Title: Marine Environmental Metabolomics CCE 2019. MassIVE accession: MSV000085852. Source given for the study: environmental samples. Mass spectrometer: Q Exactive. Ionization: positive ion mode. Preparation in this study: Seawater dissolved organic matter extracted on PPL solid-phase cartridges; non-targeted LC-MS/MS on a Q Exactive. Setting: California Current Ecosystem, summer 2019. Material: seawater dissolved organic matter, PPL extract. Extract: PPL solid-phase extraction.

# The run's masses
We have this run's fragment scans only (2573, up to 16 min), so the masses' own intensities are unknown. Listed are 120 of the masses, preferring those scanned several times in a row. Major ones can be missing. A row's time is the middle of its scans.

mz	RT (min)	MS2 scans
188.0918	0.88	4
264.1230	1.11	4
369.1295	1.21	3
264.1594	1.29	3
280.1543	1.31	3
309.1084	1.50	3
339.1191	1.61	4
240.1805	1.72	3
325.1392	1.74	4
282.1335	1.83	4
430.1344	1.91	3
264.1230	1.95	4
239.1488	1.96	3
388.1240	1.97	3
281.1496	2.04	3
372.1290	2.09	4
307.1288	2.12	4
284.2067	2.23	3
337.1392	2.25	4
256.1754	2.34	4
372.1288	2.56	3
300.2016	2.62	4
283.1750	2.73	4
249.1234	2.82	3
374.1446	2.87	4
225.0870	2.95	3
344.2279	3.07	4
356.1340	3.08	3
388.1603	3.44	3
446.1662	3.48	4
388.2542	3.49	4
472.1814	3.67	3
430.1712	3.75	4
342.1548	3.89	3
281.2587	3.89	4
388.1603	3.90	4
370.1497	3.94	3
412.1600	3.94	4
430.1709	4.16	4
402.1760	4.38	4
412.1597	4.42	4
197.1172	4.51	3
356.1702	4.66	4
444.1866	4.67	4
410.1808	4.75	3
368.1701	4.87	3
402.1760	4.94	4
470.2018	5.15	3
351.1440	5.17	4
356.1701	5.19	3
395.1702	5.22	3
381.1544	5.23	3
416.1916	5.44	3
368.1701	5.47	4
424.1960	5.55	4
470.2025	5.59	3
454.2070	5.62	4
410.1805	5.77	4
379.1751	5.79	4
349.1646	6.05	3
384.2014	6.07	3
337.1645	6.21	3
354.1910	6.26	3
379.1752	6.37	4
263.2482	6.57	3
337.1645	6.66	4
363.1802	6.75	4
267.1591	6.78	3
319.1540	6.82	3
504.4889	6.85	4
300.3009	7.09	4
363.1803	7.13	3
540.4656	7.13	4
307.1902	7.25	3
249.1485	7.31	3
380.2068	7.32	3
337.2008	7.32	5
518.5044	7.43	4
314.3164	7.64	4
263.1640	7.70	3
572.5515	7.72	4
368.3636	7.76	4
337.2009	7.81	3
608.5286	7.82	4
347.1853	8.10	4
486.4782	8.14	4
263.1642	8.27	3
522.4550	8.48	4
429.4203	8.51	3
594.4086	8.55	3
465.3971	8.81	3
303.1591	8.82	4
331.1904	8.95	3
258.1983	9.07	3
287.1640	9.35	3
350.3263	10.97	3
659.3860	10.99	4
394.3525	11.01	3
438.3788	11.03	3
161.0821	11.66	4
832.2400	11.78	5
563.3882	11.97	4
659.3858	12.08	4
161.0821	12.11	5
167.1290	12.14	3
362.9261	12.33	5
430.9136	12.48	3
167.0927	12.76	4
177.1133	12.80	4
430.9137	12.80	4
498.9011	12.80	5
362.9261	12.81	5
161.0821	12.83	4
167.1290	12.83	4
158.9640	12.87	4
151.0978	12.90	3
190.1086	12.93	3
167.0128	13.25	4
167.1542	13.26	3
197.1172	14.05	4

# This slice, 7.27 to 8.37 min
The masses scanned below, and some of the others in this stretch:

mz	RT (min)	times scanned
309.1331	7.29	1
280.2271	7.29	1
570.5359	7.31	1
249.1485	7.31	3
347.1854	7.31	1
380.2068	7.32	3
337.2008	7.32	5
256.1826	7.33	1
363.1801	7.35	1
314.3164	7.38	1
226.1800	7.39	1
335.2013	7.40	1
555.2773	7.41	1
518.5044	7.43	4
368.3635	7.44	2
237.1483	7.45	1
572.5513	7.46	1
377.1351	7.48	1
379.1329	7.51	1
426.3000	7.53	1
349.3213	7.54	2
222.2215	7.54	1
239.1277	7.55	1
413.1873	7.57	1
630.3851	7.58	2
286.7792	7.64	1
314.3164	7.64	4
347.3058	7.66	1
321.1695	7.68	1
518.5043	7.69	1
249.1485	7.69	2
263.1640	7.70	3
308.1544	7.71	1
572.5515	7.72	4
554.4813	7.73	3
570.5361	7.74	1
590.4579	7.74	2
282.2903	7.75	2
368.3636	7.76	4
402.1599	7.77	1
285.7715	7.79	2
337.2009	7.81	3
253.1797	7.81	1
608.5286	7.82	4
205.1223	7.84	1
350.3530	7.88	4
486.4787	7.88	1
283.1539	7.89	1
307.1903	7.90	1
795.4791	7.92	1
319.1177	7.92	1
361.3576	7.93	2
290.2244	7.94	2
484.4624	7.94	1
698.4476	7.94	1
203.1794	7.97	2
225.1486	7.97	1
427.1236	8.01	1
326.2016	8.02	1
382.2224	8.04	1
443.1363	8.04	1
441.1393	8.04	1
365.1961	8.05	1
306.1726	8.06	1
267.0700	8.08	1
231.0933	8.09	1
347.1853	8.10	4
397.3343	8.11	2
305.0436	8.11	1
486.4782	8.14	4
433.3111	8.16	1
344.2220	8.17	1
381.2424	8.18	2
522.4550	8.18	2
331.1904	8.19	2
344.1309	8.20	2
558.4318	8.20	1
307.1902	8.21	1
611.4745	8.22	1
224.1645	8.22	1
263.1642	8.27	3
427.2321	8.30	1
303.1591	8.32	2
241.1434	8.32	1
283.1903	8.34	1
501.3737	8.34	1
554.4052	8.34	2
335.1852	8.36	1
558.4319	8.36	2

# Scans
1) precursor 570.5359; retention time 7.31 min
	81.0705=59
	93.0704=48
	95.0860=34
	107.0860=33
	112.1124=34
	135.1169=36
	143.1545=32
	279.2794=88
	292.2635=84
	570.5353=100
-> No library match. Formula: undetermined. Low-mass fragments fit 143.1545 C8H19N2+, 135.1169 C10H15+, 112.1124 C7H14N+, 107.0860 C8H11+, 95.0860 C7H11+, 93.0704 C7H9+, 81.0705 C6H9+.

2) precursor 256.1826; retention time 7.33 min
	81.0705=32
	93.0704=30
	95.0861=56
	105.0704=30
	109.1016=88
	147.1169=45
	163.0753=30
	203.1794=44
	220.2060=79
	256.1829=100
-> Tentative composition C15H27ClN+. Estimated probability 0.61.
Peaks:
- 256.1829 C15H27ClN+ (precursor)
- 220.2060 C15H26N+ (HCl lost)
- 109.1016 C8H13+
- 105.0704 C8H9+
- 95.0861 C7H11+
- 93.0704 C7H9+
- 81.0705 C6H9+

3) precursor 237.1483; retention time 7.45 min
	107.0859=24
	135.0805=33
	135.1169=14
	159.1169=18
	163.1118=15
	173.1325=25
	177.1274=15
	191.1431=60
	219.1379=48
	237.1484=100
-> Ion C14H21O3+, likely [M+H]+ of C14H20O3; structure open. Estimated probability 0.80.
Peaks:
- 237.1484 C14H21O3+ (precursor)
- 219.1379 C14H19O2+ (H2O lost)
- 191.1431 C13H19O+ (CH2O2 lost)
- 177.1274 C12H17O+ (C2H4O2 lost)
- 173.1325 C13H17+ (CH2O2 + H2O lost)
- 163.1118 C11H15O+ (C3H6O2 lost)
- 159.1169 C12H15+ (C2H6O3 lost)
- 135.1169 C10H15+
- 135.0805 C9H11O+
- 107.0859 C8H11+

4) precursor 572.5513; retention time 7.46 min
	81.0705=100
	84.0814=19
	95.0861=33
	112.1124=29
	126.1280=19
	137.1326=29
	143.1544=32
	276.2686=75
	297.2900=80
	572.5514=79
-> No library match. Formula: undetermined. Low-mass fragments fit 143.1544 C8H19N2+, 137.1326 C10H17+, 126.1280 C8H16N+, 112.1124 C7H14N+, 95.0861 C7H11+, 84.0814 C5H10N+, 81.0705 C6H9+.

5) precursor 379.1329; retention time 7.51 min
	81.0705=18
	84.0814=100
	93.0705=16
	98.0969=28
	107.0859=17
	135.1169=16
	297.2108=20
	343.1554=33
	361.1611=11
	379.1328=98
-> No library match. Formula: undetermined. Low-mass fragments fit 135.1169 C10H15+, 107.0859 C8H11+, 98.0969 C6H12N+, 93.0705 C7H9+, 84.0814 C5H10N+, 81.0705 C6H9+.

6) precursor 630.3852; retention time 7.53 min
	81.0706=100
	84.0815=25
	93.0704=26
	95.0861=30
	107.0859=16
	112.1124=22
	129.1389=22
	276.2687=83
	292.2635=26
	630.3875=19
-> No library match. Formula: undetermined. Low-mass fragments fit 129.1389 C7H17N2+, 112.1124 C7H14N+, 107.0859 C8H11+, 95.0861 C7H11+, 93.0704 C7H9+, 84.0815 C5H10N+, 81.0706 C6H9+.

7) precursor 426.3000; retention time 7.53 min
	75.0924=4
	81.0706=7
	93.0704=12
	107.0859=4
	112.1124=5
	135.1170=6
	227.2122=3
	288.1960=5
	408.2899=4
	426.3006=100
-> Ion C27H40NO3+, likely [M+H]+ of C27H39NO3; structure open. Estimated probability 0.76.
Peaks:
- 426.3006 C27H40NO3+ (precursor)
- 408.2899 C27H38NO2+ (H2O lost)
- 288.1960 C18H26NO2+
- 135.1170 C10H15+
- 112.1124 C7H14N+
- 107.0859 C8H11+
- 93.0704 C7H9+
- 81.0706 C6H9+

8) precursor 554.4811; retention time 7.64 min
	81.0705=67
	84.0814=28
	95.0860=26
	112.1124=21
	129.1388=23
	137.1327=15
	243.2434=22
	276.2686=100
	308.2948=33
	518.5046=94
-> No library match. Formula: undetermined. Low-mass fragments fit 137.1327 C10H17+, 129.1388 C7H17N2+, 112.1124 C7H14N+, 95.0860 C7H11+, 84.0814 C5H10N+, 81.0705 C6H9+.

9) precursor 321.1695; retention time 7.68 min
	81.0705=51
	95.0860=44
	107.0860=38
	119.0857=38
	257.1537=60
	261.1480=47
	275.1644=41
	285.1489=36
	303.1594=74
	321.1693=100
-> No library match. Formula: undetermined. Neutral losses: H2O to 303.1594, CH2O2 to 275.1644, C2H4O2 to 261.1480, CH2O2 + H2O to 257.1537. Low-mass fragments fit 119.0857 C9H11+, 107.0860 C8H11+, 95.0860 C7H11+, 81.0705 C6H9+.

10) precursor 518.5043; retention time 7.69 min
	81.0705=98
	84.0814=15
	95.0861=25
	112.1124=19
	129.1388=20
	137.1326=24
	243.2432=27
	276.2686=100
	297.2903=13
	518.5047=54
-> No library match. Formula: undetermined. Low-mass fragments fit 137.1326 C10H17+, 129.1388 C7H17N2+, 112.1124 C7H14N+, 95.0861 C7H11+, 84.0814 C5H10N+, 81.0705 C6H9+.

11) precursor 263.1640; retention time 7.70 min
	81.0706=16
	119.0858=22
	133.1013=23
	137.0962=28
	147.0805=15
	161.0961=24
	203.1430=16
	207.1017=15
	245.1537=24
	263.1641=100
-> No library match. Formula: undetermined. Neutral losses: H2O to 245.1537, C4H8 to 207.1017, C2H4O2 to 203.1430. Low-mass fragments fit 161.0961 C11H13O+, 147.0805 C10H11O+, 137.0962 C9H13O+, 119.0858 C9H11+, 81.0706 C6H9+.

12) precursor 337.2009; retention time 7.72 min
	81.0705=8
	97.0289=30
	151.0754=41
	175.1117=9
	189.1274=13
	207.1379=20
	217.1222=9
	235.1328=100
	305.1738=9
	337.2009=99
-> Ion C19H29O5+, likely [M+H]+ of C19H28O5; structure open. Estimated probability 0.83.
Peaks:
- 337.2009 C19H29O5+ (precursor)
- 235.1328 C14H19O3+
- 217.1222 C14H17O2+
- 207.1379 C13H19O2+
- 189.1274 C13H17O+
- 175.1117 C12H15O+
- 151.0754 C9H11O2+
- 97.0289 C5H5O2+
- 81.0705 C6H9+

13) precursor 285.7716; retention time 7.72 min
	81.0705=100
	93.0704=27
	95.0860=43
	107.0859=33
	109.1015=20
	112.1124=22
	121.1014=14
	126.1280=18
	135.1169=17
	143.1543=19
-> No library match. Formula: undetermined. Low-mass fragments fit 81.0705 C6H9+.

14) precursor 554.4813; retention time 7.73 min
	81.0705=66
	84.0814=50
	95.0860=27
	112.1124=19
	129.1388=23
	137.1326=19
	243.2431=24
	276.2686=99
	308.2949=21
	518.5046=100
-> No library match. Formula: undetermined. Low-mass fragments fit 137.1326 C10H17+, 129.1388 C7H17N2+, 112.1124 C7H14N+, 95.0860 C7H11+, 84.0814 C5H10N+, 81.0705 C6H9+.

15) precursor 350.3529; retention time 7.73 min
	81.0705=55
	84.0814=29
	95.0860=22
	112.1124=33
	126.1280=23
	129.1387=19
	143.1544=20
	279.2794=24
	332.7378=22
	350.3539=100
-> [M+H]+ of C22H43N3; a weak lead is CC(C)=CCCC(C)=CCCC(C)=CCNCCCNCCCCN or something close to it. Estimated probability 0.51.
Peaks:
- 350.3539 C22H44N3+ (precursor)
- 279.2794 C18H35N2+ (C4H9N lost)
- 143.1544 C8H19N2+
- 129.1387 C7H17N2+
- 126.1280 C8H16N+
- 112.1124 C7H14N+
- 95.0860 C7H11+
- 84.0814 C5H10N+
- 81.0705 C6H9+

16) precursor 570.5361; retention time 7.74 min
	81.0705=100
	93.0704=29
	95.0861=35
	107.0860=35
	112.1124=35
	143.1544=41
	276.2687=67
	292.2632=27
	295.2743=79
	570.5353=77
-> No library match. Formula: undetermined. Low-mass fragments fit 143.1544 C8H19N2+, 112.1124 C7H14N+, 107.0860 C8H11+, 95.0861 C7H11+, 93.0704 C7H9+, 81.0705 C6H9+.

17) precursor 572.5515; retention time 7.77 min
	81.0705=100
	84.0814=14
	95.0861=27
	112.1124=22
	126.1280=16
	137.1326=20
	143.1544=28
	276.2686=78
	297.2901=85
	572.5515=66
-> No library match. Candidate ion formulas, none certain: C37H70N3O+, score 0.10. Low-mass fragments fit 143.1544 C8H19N2+, 137.1326 C10H17+, 126.1280 C8H16N+, 112.1124 C7H14N+, 95.0861 C7H11+, 84.0814 C5H10N+, 81.0705 C6H9+.

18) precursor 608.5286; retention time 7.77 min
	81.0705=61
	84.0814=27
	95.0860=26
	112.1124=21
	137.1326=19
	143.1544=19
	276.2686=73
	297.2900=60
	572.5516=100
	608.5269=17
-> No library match. Formula: undetermined. Low-mass fragments fit 143.1544 C8H19N2+, 137.1326 C10H17+, 112.1124 C7H14N+, 95.0860 C7H11+, 84.0814 C5H10N+, 81.0705 C6H9+.

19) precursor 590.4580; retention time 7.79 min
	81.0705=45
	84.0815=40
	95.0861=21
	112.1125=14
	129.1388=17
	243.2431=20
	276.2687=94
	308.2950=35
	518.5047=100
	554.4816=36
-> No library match. Formula: undetermined. Low-mass fragments fit 129.1388 C7H17N2+, 112.1125 C7H14N+, 95.0861 C7H11+, 84.0815 C5H10N+, 81.0705 C6H9+.

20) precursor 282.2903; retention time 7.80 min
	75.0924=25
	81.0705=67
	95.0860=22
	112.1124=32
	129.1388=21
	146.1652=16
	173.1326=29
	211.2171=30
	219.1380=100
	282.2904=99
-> Ion C17H36N3+, likely [M+H]+ of C17H35N3; structure open. Estimated probability 0.90.
Ranked candidates for C17H35N3 [M+H]+:
- CC(C)=CCCC(C)=CCNCCCNCCCCN (in silico), p=0.08
- CC(C)=CCCC(C)=CCNCCCCNCCCN (in silico), p=0.06
- something else, p=0.86
Peaks:
- 282.2904 C17H36N3+ (precursor)
- 211.2171 C13H27N2+ (C4H9N lost)
- 146.1652 C7H20N3+
- 129.1388 C7H17N2+
- 112.1124 C7H14N+
- 95.0860 C7H11+
- 81.0705 C6H9+
- 75.0924 C3H11N2+

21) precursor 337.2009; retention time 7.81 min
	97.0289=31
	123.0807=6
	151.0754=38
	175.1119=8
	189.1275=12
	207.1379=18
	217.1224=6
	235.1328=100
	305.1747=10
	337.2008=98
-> Ion C19H29O5+, likely [M+H]+ of C19H28O5; structure open. Estimated probability 0.84.
Peaks:
- 337.2008 C19H29O5+ (precursor)
- 305.1747 C18H25O4+ (CH4O lost)
- 235.1328 C14H19O3+
- 217.1224 C14H17O2+
- 207.1379 C13H19O2+
- 189.1275 C13H17O+
- 175.1119 C12H15O+
- 151.0754 C9H11O2+
- 123.0807 C8H11O+
- 97.0289 C5H5O2+

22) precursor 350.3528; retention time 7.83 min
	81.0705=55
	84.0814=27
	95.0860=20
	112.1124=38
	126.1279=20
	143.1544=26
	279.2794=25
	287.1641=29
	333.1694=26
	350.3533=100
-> [M+H]+ of C22H43N3; a weak lead is CC(C)=CCCC(C)=CCCC(C)=CCNCCCNCCCCN or something close to it. Estimated probability 0.51.
Peaks:
- 350.3533 C22H44N3+ (precursor)
- 279.2794 C18H35N2+ (C4H9N lost)
- 143.1544 C8H19N2+
- 126.1279 C8H16N+
- 112.1124 C7H14N+
- 95.0860 C7H11+
- 84.0814 C5H10N+
- 81.0705 C6H9+

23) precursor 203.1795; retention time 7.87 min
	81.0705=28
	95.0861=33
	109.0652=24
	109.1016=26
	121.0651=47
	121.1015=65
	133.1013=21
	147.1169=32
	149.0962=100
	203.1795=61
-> Composition C15H23+; not identified further. Estimated probability 1.00.
Peaks:
- 203.1795 C15H23+ (precursor)
- 147.1169 C11H15+ (C4H8 lost)
- 109.1016 C8H13+ (C7H10 lost)
- 95.0861 C7H11+
- 81.0705 C6H9+

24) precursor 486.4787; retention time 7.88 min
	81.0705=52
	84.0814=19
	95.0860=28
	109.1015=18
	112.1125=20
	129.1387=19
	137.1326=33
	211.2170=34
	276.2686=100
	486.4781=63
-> Ion C32H60N3+, likely [M+H]+ of C32H59N3; structure open. Estimated probability 0.78.
Ranked candidates for C32H59N3 [M+H]+:
- CC(C)=CCCC(C)=CCCC(C)=CCNCCCCNCCCNCC=C(C)CCC=C(C)C (in silico), p=0.07
- CC(C)=CCCC(C)=CCCC(C)=CCNCCCCN(CC=C(C)CCC=C(C)C)CCCN (in silico), p=0.03
- something else, p=0.90
Peaks:
- 486.4781 C32H60N3+ (precursor)
- 276.2686 C19H34N+
- 211.2170 C13H27N2+
- 137.1326 C10H17+
- 129.1387 C7H17N2+
- 112.1125 C7H14N+
- 109.1015 C8H13+
- 95.0860 C7H11+
- 84.0814 C5H10N+
- 81.0705 C6H9+

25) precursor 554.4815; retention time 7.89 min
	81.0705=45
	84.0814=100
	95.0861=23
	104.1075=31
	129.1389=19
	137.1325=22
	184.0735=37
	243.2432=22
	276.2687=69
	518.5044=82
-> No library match. Formula: undetermined. Low-mass fragments fit 137.1325 C10H17+, 129.1389 C7H17N2+, 104.1075 C5H14NO+, 95.0861 C7H11+, 84.0814 C5H10N+, 81.0705 C6H9+.

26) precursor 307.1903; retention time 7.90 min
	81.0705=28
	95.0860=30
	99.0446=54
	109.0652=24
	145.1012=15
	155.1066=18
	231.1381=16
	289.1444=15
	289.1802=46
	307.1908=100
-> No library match. Formula: undetermined. Neutral losses: H2O to 289.1802. Low-mass fragments fit 145.1012 C11H13+, 109.0652 C7H9O+, 99.0446 C5H7O2+, 95.0860 C7H11+, 81.0705 C6H9+.

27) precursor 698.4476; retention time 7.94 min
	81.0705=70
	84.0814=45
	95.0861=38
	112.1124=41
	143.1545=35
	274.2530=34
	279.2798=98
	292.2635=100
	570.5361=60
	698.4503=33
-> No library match. Formula: undetermined. Low-mass fragments fit 143.1545 C8H19N2+, 112.1124 C7H14N+, 95.0861 C7H11+, 84.0814 C5H10N+, 81.0705 C6H9+.

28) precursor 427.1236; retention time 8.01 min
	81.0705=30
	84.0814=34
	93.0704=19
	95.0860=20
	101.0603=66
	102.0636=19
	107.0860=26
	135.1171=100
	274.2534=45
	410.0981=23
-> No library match. Formula: undetermined. Neutral losses: NH3 to 410.0981. Low-mass fragments fit 135.1171 C10H15+, 107.0860 C8H11+, 101.0603 C5H9O2+, 95.0860 C7H11+, 93.0704 C7H9+, 84.0814 C5H10N+, 81.0705 C6H9+.

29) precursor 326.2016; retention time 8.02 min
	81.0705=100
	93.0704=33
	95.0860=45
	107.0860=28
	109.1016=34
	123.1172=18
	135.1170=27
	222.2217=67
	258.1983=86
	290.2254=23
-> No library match. Formula: undetermined. Neutral losses: HCl to 290.2254. Low-mass fragments fit 123.1172 C9H15+, 109.1016 C8H13+, 107.0860 C8H11+, 95.0860 C7H11+, 93.0704 C7H9+, 81.0705 C6H9+.

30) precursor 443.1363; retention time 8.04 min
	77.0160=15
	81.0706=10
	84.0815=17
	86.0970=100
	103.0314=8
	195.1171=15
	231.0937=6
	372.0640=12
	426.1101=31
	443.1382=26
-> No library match. Candidate ion formulas, none certain: C22H24N2O6P+, score 0.81. Top candidate: [M+H]+ of C22H23N2O6P. If C22H24N2O6P+: assigned ions: 426.1101 C22H21NO6P+, 372.0640 C18H15NO6P+, 195.1171 C15H15+, 86.0970 C5H12N+, 84.0815 C5H10N+, 81.0706 C6H9+. Neutral losses: NH3 to 426.1101.

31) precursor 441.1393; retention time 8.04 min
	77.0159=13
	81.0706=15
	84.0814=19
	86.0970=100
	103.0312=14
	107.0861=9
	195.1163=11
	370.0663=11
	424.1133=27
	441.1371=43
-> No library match. Formula: undetermined. Neutral losses: NH3 to 424.1133. Low-mass fragments fit 107.0861 C8H11+, 86.0970 C5H12N+, 84.0814 C5H10N+.

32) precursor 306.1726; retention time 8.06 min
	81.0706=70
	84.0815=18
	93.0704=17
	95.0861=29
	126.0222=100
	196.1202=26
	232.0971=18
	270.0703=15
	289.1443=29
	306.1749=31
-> Tentative composition C14H28NO4S+. Estimated probability 0.58.
Peaks:
- 306.1749 C14H28NO4S+ (precursor)
- 126.0222 C2H8NO3S+
- 95.0861 C7H11+
- 93.0704 C7H9+
- 84.0815 C5H10N+
- 81.0706 C6H9+

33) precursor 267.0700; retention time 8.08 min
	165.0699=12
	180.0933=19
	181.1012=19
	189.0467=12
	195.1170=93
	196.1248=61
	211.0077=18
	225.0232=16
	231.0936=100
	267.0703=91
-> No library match. Formula: undetermined. Neutral losses: HCl to 231.0936, C3H6 to 225.0232, C4H8 to 211.0077.

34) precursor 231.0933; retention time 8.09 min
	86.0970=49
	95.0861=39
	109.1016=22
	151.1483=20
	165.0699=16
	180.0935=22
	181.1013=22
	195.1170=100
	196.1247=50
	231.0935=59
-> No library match. Formula: undetermined. Neutral losses: HCl to 195.1170. Low-mass fragments fit 86.0970 C5H12N+.

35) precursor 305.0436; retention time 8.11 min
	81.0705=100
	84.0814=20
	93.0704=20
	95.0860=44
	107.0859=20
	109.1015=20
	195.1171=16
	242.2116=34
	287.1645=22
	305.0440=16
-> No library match. Formula: undetermined. Low-mass fragments fit 109.1015 C8H13+, 107.0859 C8H11+, 95.0860 C7H11+, 93.0704 C7H9+, 84.0814 C5H10N+, 81.0705 C6H9+.

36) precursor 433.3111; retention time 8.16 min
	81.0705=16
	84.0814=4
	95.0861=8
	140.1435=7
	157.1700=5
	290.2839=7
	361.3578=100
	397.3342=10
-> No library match. Formula: undetermined. Low-mass fragments fit 140.1435 C9H18N+, 95.0861 C7H11+, 81.0705 C6H9+.

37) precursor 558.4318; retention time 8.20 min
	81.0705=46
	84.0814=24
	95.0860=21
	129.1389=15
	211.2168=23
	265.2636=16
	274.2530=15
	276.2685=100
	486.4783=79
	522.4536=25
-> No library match. Formula: undetermined. Low-mass fragments fit 129.1389 C7H17N2+, 95.0860 C7H11+, 84.0814 C5H10N+, 81.0705 C6H9+.

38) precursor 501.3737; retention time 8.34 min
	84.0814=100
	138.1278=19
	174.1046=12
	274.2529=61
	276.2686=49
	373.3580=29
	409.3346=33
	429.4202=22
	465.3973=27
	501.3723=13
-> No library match. Formula: undetermined. Low-mass fragments fit 138.1278 C9H16N+, 84.0814 C5H10N+.

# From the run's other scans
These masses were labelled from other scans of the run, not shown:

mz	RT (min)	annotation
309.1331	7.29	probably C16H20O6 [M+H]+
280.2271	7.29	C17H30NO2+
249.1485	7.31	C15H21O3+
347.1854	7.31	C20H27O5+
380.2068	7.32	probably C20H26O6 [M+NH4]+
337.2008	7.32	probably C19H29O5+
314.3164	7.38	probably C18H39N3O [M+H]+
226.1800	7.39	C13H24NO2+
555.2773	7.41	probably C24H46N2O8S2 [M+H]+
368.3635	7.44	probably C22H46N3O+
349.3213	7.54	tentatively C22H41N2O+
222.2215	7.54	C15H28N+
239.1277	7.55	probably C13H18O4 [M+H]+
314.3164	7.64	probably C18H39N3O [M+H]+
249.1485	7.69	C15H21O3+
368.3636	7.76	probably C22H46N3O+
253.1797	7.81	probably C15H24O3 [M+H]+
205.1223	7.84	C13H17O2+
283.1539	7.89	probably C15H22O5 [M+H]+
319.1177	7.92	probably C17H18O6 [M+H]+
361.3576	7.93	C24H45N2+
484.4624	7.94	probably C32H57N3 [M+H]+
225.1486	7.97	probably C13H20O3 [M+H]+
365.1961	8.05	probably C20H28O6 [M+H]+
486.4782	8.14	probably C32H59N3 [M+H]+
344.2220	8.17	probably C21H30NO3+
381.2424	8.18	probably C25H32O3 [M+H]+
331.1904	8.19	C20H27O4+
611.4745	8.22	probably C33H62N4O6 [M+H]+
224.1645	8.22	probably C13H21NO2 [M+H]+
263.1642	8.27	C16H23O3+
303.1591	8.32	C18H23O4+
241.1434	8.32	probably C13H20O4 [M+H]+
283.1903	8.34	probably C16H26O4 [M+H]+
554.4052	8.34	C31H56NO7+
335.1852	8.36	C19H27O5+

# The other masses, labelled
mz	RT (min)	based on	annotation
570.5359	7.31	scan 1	unknown
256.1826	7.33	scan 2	tentatively C15H27ClN+
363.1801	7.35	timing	probably [M+H]+ of the molecule that gives 380.2068 (C20H26O6)
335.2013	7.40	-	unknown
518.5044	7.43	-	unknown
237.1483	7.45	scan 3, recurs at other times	probably C14H20O3 [M+H]+ (perhaps background, or a peak's tail)
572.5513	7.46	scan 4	unknown
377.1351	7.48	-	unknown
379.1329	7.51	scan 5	unknown
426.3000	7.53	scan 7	probably C27H39NO3 [M+H]+
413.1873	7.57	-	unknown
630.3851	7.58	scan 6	unknown
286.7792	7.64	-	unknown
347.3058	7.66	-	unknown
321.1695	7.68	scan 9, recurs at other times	unknown (perhaps background, or a peak's tail)
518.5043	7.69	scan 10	unknown
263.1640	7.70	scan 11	unknown
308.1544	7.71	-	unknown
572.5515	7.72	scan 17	unknown
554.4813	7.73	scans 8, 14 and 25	unknown
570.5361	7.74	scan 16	unknown
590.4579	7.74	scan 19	unknown
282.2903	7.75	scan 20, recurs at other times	probably C17H35N3 [M+H]+ (perhaps background, or a peak's tail)
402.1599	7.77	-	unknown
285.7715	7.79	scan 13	unknown
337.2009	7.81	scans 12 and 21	probably C19H28O5 [M+H]+
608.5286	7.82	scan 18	unknown
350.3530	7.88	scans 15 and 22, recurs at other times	tentatively CC(C)=CCCC(C)=CCCC(C)=CCNCCCNCCCCN or an isomer, C22H43N3 [M+H]+ (perhaps background, or a peak's tail)
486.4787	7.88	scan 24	probably C32H59N3 [M+H]+
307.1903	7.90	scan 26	unknown
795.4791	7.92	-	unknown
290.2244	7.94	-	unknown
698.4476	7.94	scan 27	unknown
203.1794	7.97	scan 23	C15H23+
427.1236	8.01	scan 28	unknown
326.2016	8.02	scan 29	unknown
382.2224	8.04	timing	probably [M+NH4]+ of the molecule that gives 365.1961 (C20H28O6)
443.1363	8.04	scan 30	unknown
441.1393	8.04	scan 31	unknown
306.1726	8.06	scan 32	tentatively C14H28NO4S+
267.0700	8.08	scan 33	unknown
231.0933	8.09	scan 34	unknown
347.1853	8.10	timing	probably [M+H-H2O]+ of the molecule that gives 365.1961 (C20H28O6)
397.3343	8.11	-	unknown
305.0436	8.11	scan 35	unknown
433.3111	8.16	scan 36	unknown
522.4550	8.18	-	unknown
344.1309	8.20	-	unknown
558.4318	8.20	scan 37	unknown
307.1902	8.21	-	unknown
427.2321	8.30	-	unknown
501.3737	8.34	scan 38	unknown
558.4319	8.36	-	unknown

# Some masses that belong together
- At 7.32 min, 2 masses probably come from one molecule, C20H26O6: 380.2068 [M+NH4]+ and 363.1801 [M+H]+.
- At 8.05 min, 3 masses probably come from one molecule, C20H28O6: 365.1961 [M+H]+, 382.2224 [M+NH4]+ and 347.1853 [M+H-H2O]+.